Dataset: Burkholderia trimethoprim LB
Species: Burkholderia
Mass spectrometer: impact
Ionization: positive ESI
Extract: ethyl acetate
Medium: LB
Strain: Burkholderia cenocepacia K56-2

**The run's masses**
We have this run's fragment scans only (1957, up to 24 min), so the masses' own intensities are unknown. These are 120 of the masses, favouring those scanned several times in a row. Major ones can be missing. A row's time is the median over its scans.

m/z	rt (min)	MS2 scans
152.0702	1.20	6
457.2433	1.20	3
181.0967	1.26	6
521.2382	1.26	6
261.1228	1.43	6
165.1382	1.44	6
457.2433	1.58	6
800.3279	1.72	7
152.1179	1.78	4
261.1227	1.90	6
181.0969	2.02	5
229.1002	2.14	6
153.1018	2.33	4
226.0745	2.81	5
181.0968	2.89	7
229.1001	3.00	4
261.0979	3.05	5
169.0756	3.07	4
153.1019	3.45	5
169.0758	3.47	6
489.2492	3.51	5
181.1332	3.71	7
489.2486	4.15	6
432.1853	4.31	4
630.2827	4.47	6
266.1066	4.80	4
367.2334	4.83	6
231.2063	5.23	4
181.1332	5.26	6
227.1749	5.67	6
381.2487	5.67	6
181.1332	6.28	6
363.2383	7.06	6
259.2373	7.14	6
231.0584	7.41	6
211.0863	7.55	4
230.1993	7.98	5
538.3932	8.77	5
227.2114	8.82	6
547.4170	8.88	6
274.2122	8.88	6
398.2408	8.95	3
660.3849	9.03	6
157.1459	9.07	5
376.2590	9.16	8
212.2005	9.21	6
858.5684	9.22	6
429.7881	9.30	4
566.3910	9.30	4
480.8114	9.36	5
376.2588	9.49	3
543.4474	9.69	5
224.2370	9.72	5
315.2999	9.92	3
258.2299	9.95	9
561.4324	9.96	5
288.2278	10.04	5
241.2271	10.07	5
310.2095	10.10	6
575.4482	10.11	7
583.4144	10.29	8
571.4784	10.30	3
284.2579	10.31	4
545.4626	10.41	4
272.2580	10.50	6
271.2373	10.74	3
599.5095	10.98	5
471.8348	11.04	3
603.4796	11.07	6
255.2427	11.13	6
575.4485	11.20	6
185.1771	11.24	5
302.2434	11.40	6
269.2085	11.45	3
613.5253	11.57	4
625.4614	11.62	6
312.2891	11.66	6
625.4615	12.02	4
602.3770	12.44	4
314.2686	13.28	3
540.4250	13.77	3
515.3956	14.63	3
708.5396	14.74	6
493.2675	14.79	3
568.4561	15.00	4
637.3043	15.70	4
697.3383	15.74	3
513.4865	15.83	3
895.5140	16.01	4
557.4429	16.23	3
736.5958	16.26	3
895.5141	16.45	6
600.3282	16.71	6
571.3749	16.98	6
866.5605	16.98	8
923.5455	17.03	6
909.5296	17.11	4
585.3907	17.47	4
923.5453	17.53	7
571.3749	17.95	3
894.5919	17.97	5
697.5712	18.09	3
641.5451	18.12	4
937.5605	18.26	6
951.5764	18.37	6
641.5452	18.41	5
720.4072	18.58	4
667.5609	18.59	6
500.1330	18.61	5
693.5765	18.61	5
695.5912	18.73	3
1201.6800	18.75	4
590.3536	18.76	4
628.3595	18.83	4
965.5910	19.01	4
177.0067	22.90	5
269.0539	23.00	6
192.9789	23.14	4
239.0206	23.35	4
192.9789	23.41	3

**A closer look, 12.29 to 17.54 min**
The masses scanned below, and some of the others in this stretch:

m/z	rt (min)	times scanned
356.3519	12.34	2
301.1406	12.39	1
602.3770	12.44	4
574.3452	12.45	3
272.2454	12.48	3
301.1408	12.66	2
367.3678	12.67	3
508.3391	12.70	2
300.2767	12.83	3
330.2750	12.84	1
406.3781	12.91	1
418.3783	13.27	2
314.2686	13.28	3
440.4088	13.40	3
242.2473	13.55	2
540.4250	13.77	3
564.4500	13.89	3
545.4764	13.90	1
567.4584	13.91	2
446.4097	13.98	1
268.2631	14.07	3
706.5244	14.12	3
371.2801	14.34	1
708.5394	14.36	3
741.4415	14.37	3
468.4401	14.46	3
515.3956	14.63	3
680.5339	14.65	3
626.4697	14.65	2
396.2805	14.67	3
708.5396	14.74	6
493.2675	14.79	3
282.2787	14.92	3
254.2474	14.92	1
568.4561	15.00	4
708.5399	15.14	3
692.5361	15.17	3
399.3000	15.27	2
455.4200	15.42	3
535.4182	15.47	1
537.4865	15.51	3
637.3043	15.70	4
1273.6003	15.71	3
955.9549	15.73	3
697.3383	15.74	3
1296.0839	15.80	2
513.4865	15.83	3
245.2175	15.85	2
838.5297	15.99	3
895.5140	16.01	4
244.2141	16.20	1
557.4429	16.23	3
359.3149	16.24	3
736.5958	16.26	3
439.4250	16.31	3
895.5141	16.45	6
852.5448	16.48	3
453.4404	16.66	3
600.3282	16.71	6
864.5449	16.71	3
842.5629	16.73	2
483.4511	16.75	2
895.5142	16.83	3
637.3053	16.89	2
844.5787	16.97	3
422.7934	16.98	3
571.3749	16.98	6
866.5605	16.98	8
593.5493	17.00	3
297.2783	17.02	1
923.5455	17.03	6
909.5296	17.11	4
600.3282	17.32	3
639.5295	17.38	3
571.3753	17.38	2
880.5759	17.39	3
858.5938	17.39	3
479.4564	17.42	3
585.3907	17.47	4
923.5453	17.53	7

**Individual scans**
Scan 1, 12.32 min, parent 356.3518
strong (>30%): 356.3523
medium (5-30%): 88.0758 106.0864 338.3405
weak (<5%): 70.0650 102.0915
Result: The ion is C22H46NO2+. Confidence 1.00.
Annotated peaks: 356.3523 precursor; 338.3405 C22H44NO+; 106.0864 C4H12NO2+; 102.0915 C5H12NO+; 88.0758 C4H10NO+; 70.0650 C4H8N+
Structure candidates, most likely first: n-oleyldiethanolamine, CCCCCCCCC=CCCCCCCCCN(CCO)CCO as [M+H]+: 0.41; 16-cyclohexylhexadecanoic acid, O=C(O)CCCCCCCCCCCCCCCC1CCCCC1 as [M+NH4]+: 0.19; not listed: 0.40

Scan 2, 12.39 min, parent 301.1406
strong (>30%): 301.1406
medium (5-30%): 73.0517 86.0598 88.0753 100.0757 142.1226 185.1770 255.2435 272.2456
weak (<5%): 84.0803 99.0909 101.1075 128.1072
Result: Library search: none. Formula: undetermined. Fragments with one fitting formula: 142.1226 C8H16NO+, 128.1072 C7H14NO+, 101.1075 C5H13N2+, 100.0757 C5H10NO+, 88.0753 C4H10NO+, 86.0598 C4H8NO+, 84.0803 C5H10N+.

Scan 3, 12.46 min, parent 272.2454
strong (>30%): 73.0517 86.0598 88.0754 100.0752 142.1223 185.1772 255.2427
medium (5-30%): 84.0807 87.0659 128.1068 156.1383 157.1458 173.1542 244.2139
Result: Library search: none. Formula: undetermined. Mass differences fit C2H4 to 244.2139.

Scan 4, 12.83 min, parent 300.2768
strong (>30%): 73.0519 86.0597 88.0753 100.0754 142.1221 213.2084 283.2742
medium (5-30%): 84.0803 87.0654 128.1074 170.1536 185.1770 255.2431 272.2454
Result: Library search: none. Formula: undetermined. Mass differences fit C2H4 to 272.2454. Fragments with one fitting formula: 100.0754 C5H10NO+, 88.0753 C4H10NO+, 86.0597 C4H8NO+, 84.0803 C5H10N+.

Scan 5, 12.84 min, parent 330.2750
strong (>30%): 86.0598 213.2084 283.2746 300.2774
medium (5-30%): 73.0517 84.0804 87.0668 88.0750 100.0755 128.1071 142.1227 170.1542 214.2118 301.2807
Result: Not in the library, but it fragments like Fragin (CCCCCCCC(=O)NCC(C(C)C)[N+]([O-])=NO) offset by +56.0626 = +C4H8. Ion C17H36N3O3+, neutral C17H35N3O3. Most simply C4H8 more (longer chain), position undetermined.
Annotated peaks: 170.1542 C10H20NO+; 142.1227 C8H16NO+; 128.1071 C7H14NO+; 100.0755 C5H10NO+; 88.0750 C4H10NO+; 86.0598 C4H8NO+; 84.0804 C5H10N+

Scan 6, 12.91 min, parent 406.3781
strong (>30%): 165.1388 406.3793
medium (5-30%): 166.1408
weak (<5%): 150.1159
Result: Tentative composition C25H48N3O+. Confidence 0.87.
Annotated peaks: 406.3793 precursor; 165.1388 C10H17N2+

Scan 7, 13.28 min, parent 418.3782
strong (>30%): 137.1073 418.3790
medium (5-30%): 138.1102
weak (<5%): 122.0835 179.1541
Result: The ion is C26H48N3O+. Confidence 0.96.
Annotated peaks: 418.3790 precursor; 137.1073 C8H13N2+

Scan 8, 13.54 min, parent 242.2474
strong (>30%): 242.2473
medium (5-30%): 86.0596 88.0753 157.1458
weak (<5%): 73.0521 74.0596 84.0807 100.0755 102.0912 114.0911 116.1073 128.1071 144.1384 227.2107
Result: C15H32NO+; most likely C15H31NO as [M+H]+. No structure assigned. Confidence 0.98. Class: Fatty Acyls.
Annotated peaks: 242.2473 precursor; 144.1384 C8H18NO+; 128.1071 C7H14NO+; 116.1073 C6H14NO+; 114.0911 C6H12NO+; 102.0912 C5H12NO+; 100.0755 C5H10NO+; 88.0753 C4H10NO+; 86.0596 C4H8NO+; 84.0807 C5H10N+; 74.0596 C3H8NO+

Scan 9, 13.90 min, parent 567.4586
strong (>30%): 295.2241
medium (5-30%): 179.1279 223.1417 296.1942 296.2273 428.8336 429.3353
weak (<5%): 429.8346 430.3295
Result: The ion is C32H64NaO6+. Confidence 0.93. Class: Fatty Acyls.
Annotated peaks: 295.2241 C16H32NaO3+; 179.1279 C8H19O4+

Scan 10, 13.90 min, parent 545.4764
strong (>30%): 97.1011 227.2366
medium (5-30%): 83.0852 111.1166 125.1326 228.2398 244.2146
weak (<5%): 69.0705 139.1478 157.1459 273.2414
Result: The ion is C32H65O6+. Another ion of the same compound would help confirm this. Confidence 0.91.
Annotated peaks: 227.2366 C15H31O+; 125.1326 C9H17+; 111.1166 C8H15+; 97.1011 C7H13+; 83.0852 C6H11+; 69.0705 C5H9+

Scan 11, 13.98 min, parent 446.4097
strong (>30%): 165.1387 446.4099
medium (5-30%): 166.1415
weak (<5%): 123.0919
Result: The ion is C28H52N3O+. Confidence 0.92.
Annotated peaks: 446.4099 precursor; 165.1387 C10H17N2+; 123.0919 C7H11N2+

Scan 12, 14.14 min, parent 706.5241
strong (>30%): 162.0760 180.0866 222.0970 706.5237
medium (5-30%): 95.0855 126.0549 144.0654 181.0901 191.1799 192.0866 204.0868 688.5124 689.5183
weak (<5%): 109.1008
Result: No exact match. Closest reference: Bacteriohopanetetrol carbapseudopentose ether, CC(CCC(O)C(O)C(O)COC1C(N)C(O)C(O)C1(O)CO)C1CCC2(C)C1CCC1(C)C2CCC2C3(C)CCCC(C)(C)C3CCC21C ([M+H]+ 708.5409), shifted by -2.0157 (-H2). Formula C41H71NO8, [M+H]+. Suggests two fewer hydrogens (one more ring or double bond). The scaffold is a hypothesis.
Annotated peaks: 706.5237 precursor; 688.5124 C41H70NO7+; 222.0970 C8H16NO6+; 204.0868 C8H14NO5+; 191.1799 C14H23+; 180.0866 C6H14NO5+; 162.0760 C6H12NO4+; 144.0654 C6H10NO3+; 126.0549 C6H8NO2+; 109.1008 C8H13+; 95.0855 C7H11+

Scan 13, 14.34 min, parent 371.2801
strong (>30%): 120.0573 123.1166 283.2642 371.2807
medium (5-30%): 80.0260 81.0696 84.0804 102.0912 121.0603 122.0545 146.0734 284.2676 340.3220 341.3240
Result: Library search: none. Formula: undetermined. Fragments with one fitting formula: 123.1166 C9H15+, 102.0912 C5H12NO+, 84.0804 C5H10N+, 81.0696 C6H9+.

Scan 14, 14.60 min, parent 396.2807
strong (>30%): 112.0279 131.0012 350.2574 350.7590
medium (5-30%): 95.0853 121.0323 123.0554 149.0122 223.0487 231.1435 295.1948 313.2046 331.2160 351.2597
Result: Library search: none. Formula: undetermined. Fragments with one fitting formula: 123.0554 C6H7N2O+, 95.0853 C7H11+.

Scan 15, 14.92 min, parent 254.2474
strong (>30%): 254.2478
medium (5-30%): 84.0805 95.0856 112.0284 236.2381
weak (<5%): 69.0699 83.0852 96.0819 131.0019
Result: The ion is C16H32NO+. Confidence 0.98.
Annotated peaks: 254.2478 precursor; 236.2381 C16H30N+; 95.0856 C7H11+; 84.0805 C5H10N+; 83.0852 C6H11+; 69.0699 C5H9+

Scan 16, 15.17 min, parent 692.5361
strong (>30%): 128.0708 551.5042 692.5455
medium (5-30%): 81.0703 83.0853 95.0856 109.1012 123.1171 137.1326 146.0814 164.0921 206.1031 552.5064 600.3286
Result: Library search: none. Formula: undetermined. Fragments with one fitting formula: 146.0814 C6H12NO3+, 137.1326 C10H17+, 128.0708 C6H10NO2+, 123.1171 C9H15+, 109.1012 C8H13+, 95.0856 C7H11+, 83.0853 C6H11+, 81.0703 C6H9+.

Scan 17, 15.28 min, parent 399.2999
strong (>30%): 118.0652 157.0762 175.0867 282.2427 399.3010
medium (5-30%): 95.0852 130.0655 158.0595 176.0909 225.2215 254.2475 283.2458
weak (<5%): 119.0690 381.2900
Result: C25H39N2O2+; most likely C25H38N2O2 as [M+H]+. No structure assigned. Confidence 0.99.
Annotated peaks: 399.3010 precursor; 381.2900 C25H37N2O+; 282.2427 C17H32NO2+; 254.2475 C16H32NO+; 225.2215 C15H29O+; 175.0867 C10H11N2O+; 158.0595 C10H8NO+; 157.0762 C10H9N2+; 130.0655 C9H8N+; 118.0652 C8H8N+; 95.0852 C7H11+
Structure candidates for C25H38N2O2 [M+H]+, most likely first: CCCCCCCCCCCCCCC(=O)NCC(=O)c1c[nH]c2ccccc12 (in silico): 0.17; not listed: 0.83

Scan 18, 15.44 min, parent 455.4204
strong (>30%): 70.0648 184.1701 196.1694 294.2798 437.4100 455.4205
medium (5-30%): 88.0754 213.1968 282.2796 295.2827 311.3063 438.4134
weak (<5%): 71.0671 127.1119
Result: C27H55N2O3+; most likely C27H54N2O3 as [M+H]+. No structure assigned. Confidence 0.97. Class: Fatty Acyls.
Annotated peaks: 455.4205 precursor; 437.4100 C27H53N2O2+; 311.3063 C19H39N2O+; 294.2798 C19H36NO+; 282.2796 C18H36NO+; 213.1968 C12H25N2O+; 196.1694 C12H22NO+; 184.1701 C11H22NO+; 127.1119 C8H15O+; 88.0754 C4H10NO+; 70.0648 C4H8N+

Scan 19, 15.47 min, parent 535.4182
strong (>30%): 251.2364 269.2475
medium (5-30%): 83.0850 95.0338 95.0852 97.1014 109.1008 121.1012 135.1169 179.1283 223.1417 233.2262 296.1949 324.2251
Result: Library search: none. Formula: undetermined. Fragments with one fitting formula: 135.1169 C10H15+, 121.1012 C9H13+, 109.1008 C8H13+, 97.1014 C7H13+, 95.0852 C7H11+, 83.0850 C6H11+.

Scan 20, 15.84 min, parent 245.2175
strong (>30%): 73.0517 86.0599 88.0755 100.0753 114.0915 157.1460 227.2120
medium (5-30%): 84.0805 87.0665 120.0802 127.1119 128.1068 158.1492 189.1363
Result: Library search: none. Formula: undetermined.

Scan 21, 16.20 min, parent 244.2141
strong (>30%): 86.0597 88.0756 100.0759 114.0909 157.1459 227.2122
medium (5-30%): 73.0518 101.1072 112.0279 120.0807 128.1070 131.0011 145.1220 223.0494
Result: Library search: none. Formula: undetermined. Fragments with one fitting formula: 101.1072 C5H13N2+.

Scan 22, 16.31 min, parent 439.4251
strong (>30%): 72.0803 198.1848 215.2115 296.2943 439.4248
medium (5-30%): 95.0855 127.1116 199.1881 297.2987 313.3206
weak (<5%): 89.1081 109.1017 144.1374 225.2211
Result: C27H55N2O2+; most likely C27H54N2O2 as [M+H]+. No structure assigned. Confidence 0.98. Class: Fatty Acyls.
Annotated peaks: 439.4248 precursor; 313.3206 C19H41N2O+; 296.2943 C19H38NO+; 225.2211 C15H29O+; 215.2115 C12H27N2O+; 198.1848 C12H24NO+; 127.1116 C8H15O+; 95.0855 C7H11+; 89.1081 C4H13N2+; 72.0803 C4H10N+
Structure candidates for C27H54N2O2 [M+H]+, most likely first: CCCCCCCCCCCCCCC(=O)NCCCCNC(=O)CCCCCCC (in silico): 0.14; not listed: 0.86

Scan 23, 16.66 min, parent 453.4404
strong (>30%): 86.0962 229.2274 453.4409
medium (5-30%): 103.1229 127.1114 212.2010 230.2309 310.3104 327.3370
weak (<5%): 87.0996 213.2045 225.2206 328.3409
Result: C28H57N2O2+; most likely C28H56N2O2 as [M+H]+. No structure assigned. Confidence 0.99. Class: Fatty Acyls.
Annotated peaks: 453.4409 precursor; 327.3370 C20H43N2O+; 310.3104 C20H40NO+; 229.2274 C13H29N2O+; 212.2010 C13H26NO+; 127.1114 C8H15O+; 103.1229 C5H15N2+; 86.0962 C5H12N+
Structure candidates for C28H56N2O2 [M+H]+, most likely first: CCCCCCCCCCCCCCC(=O)NCCCCCNC(=O)CCCCCCC (in silico): 0.15; not listed: 0.85

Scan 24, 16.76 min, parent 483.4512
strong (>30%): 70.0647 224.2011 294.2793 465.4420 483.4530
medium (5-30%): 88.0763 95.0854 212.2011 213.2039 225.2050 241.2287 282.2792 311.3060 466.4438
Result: C29H59N2O3+; most likely C29H58N2O3 as [M+H]+. No structure assigned. Confidence 0.96. Class: Fatty Acyls.
Annotated peaks: 483.4530 precursor; 465.4420 C29H57N2O2+; 311.3060 C19H39N2O+; 294.2793 C19H36NO+; 282.2792 C18H36NO+; 224.2011 C14H26NO+; 212.2011 C13H26NO+; 95.0854 C7H11+; 88.0763 C4H10NO+; 70.0647 C4H8N+

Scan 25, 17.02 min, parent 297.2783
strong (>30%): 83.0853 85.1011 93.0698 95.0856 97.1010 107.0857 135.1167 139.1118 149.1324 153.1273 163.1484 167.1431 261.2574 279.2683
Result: The ion is C19H37O2+. Confidence 1.00.
Annotated peaks: 279.2683 C19H35O+; 261.2574 C19H33+; 167.1431 C11H19O+; 163.1484 C12H19+; 153.1273 C10H17O+; 149.1324 C11H17+; 139.1118 C9H15O+; 135.1167 C10H15+; 107.0857 C8H11+; 97.1010 C7H13+; 95.0856 C7H11+; 93.0698 C7H9+; 85.1011 C6H13+; 83.0853 C6H11+

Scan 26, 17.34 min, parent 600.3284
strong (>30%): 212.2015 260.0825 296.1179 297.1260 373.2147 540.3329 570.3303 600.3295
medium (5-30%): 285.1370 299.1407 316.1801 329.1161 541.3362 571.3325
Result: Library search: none. Formula: undetermined.

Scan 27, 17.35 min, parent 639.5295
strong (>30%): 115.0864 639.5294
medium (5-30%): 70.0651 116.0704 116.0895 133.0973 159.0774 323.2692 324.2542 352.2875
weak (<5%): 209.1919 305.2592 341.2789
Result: C37H71N2O6+; most likely C37H70N2O6 as [M+H]+. No structure assigned. Confidence 0.91. Class: Carboxylic acids and derivatives.
Annotated peaks: 639.5294 precursor; 324.2542 C19H34NO3+; 323.2692 C19H35N2O2+; 305.2592 C19H33N2O+; 133.0973 C5H13N2O2+; 116.0704 C5H10NO2+; 115.0864 C5H11N2O+; 70.0651 C4H8N+

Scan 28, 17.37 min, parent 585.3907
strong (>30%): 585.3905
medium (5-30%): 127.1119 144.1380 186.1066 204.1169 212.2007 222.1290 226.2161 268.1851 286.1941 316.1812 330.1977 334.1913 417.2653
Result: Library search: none. Formula: undetermined. Fragments with one fitting formula: 144.1380 C8H18NO+, 127.1119 C8H15O+.

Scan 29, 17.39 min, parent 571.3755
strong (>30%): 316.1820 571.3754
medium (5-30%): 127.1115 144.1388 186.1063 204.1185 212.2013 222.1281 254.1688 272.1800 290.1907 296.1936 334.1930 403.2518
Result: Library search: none. Formula: undetermined. Fragments with one fitting formula: 127.1115 C8H15O+.

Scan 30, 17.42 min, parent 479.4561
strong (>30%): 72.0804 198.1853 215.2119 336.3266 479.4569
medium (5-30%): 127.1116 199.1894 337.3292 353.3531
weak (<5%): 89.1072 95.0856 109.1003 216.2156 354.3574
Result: The ion is C30H59N2O2+. Confidence 0.99.
Annotated peaks: 479.4569 precursor; 353.3531 C22H45N2O+; 336.3266 C22H42NO+; 215.2119 C12H27N2O+; 198.1853 C12H24NO+; 127.1116 C8H15O+; 72.0804 C4H10N+

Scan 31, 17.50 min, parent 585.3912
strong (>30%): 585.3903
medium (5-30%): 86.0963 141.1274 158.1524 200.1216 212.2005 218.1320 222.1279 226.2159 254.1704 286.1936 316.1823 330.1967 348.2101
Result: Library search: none. Formula: undetermined. Fragments with one fitting formula: 141.1274 C9H17O+, 86.0963 C5H12N+.

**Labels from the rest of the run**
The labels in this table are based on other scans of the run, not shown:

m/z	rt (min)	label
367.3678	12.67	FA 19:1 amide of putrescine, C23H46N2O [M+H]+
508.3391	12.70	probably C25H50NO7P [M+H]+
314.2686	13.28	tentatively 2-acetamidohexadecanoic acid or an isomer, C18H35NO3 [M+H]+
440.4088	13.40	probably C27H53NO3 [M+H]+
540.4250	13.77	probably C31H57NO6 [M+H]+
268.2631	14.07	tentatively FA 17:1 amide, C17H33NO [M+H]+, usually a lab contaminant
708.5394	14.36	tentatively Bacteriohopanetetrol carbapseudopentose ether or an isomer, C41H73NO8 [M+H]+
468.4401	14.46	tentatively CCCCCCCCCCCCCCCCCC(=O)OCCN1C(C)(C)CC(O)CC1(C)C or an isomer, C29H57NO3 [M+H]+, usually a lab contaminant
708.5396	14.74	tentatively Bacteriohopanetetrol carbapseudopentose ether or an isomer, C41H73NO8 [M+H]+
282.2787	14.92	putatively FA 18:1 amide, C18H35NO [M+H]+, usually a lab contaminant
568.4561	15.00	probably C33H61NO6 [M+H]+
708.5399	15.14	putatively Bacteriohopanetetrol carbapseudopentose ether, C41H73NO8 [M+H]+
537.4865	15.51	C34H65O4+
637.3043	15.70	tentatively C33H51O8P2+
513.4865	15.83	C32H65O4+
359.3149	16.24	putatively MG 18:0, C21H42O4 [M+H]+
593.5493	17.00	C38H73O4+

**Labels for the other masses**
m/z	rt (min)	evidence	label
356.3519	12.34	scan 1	C22H46NO2+
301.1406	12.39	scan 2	unlabelled
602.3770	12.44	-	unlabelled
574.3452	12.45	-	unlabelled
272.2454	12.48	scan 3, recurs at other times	unlabelled (perhaps background, or a peak's tail)
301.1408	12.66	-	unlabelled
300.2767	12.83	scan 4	unlabelled
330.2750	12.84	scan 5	C17H36N3O3+
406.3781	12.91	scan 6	tentatively C25H48N3O+
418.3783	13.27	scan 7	C26H48N3O+
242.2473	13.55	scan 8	probably C15H31NO [M+H]+
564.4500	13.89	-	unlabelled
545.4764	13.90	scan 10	probably C32H65O6+
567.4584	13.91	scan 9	C32H64NaO6+
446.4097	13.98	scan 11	C28H52N3O+
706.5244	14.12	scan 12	probably C41H71NO8 [M+H]+
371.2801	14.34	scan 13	unlabelled
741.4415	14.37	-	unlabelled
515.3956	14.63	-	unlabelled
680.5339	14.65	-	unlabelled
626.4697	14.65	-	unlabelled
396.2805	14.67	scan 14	unlabelled
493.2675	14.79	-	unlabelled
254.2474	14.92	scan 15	C16H32NO+
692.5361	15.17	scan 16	unlabelled
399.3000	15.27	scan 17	probably C25H38N2O2 [M+H]+
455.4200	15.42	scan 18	probably C27H54N2O3 [M+H]+
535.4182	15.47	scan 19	unlabelled
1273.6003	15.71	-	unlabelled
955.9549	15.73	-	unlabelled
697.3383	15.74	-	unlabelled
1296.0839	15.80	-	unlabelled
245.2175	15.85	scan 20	unlabelled
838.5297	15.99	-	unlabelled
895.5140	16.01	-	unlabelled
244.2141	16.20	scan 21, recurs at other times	unlabelled (perhaps background, or a peak's tail)
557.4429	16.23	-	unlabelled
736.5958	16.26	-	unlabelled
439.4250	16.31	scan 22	probably C27H54N2O2 [M+H]+
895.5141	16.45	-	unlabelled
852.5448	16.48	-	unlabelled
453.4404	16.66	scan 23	probably C28H56N2O2 [M+H]+
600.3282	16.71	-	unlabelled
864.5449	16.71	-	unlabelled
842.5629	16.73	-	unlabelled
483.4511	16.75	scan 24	probably C29H58N2O3 [M+H]+
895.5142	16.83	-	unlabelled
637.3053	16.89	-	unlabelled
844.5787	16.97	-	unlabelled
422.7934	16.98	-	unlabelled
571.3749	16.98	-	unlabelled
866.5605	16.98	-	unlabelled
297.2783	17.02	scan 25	C19H37O2+
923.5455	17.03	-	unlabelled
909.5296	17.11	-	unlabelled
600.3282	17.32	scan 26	unlabelled
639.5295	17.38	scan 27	probably C37H70N2O6 [M+H]+
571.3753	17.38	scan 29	unlabelled
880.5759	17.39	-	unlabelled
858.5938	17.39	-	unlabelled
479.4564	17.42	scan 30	C30H59N2O2+
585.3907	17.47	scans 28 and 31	unlabelled
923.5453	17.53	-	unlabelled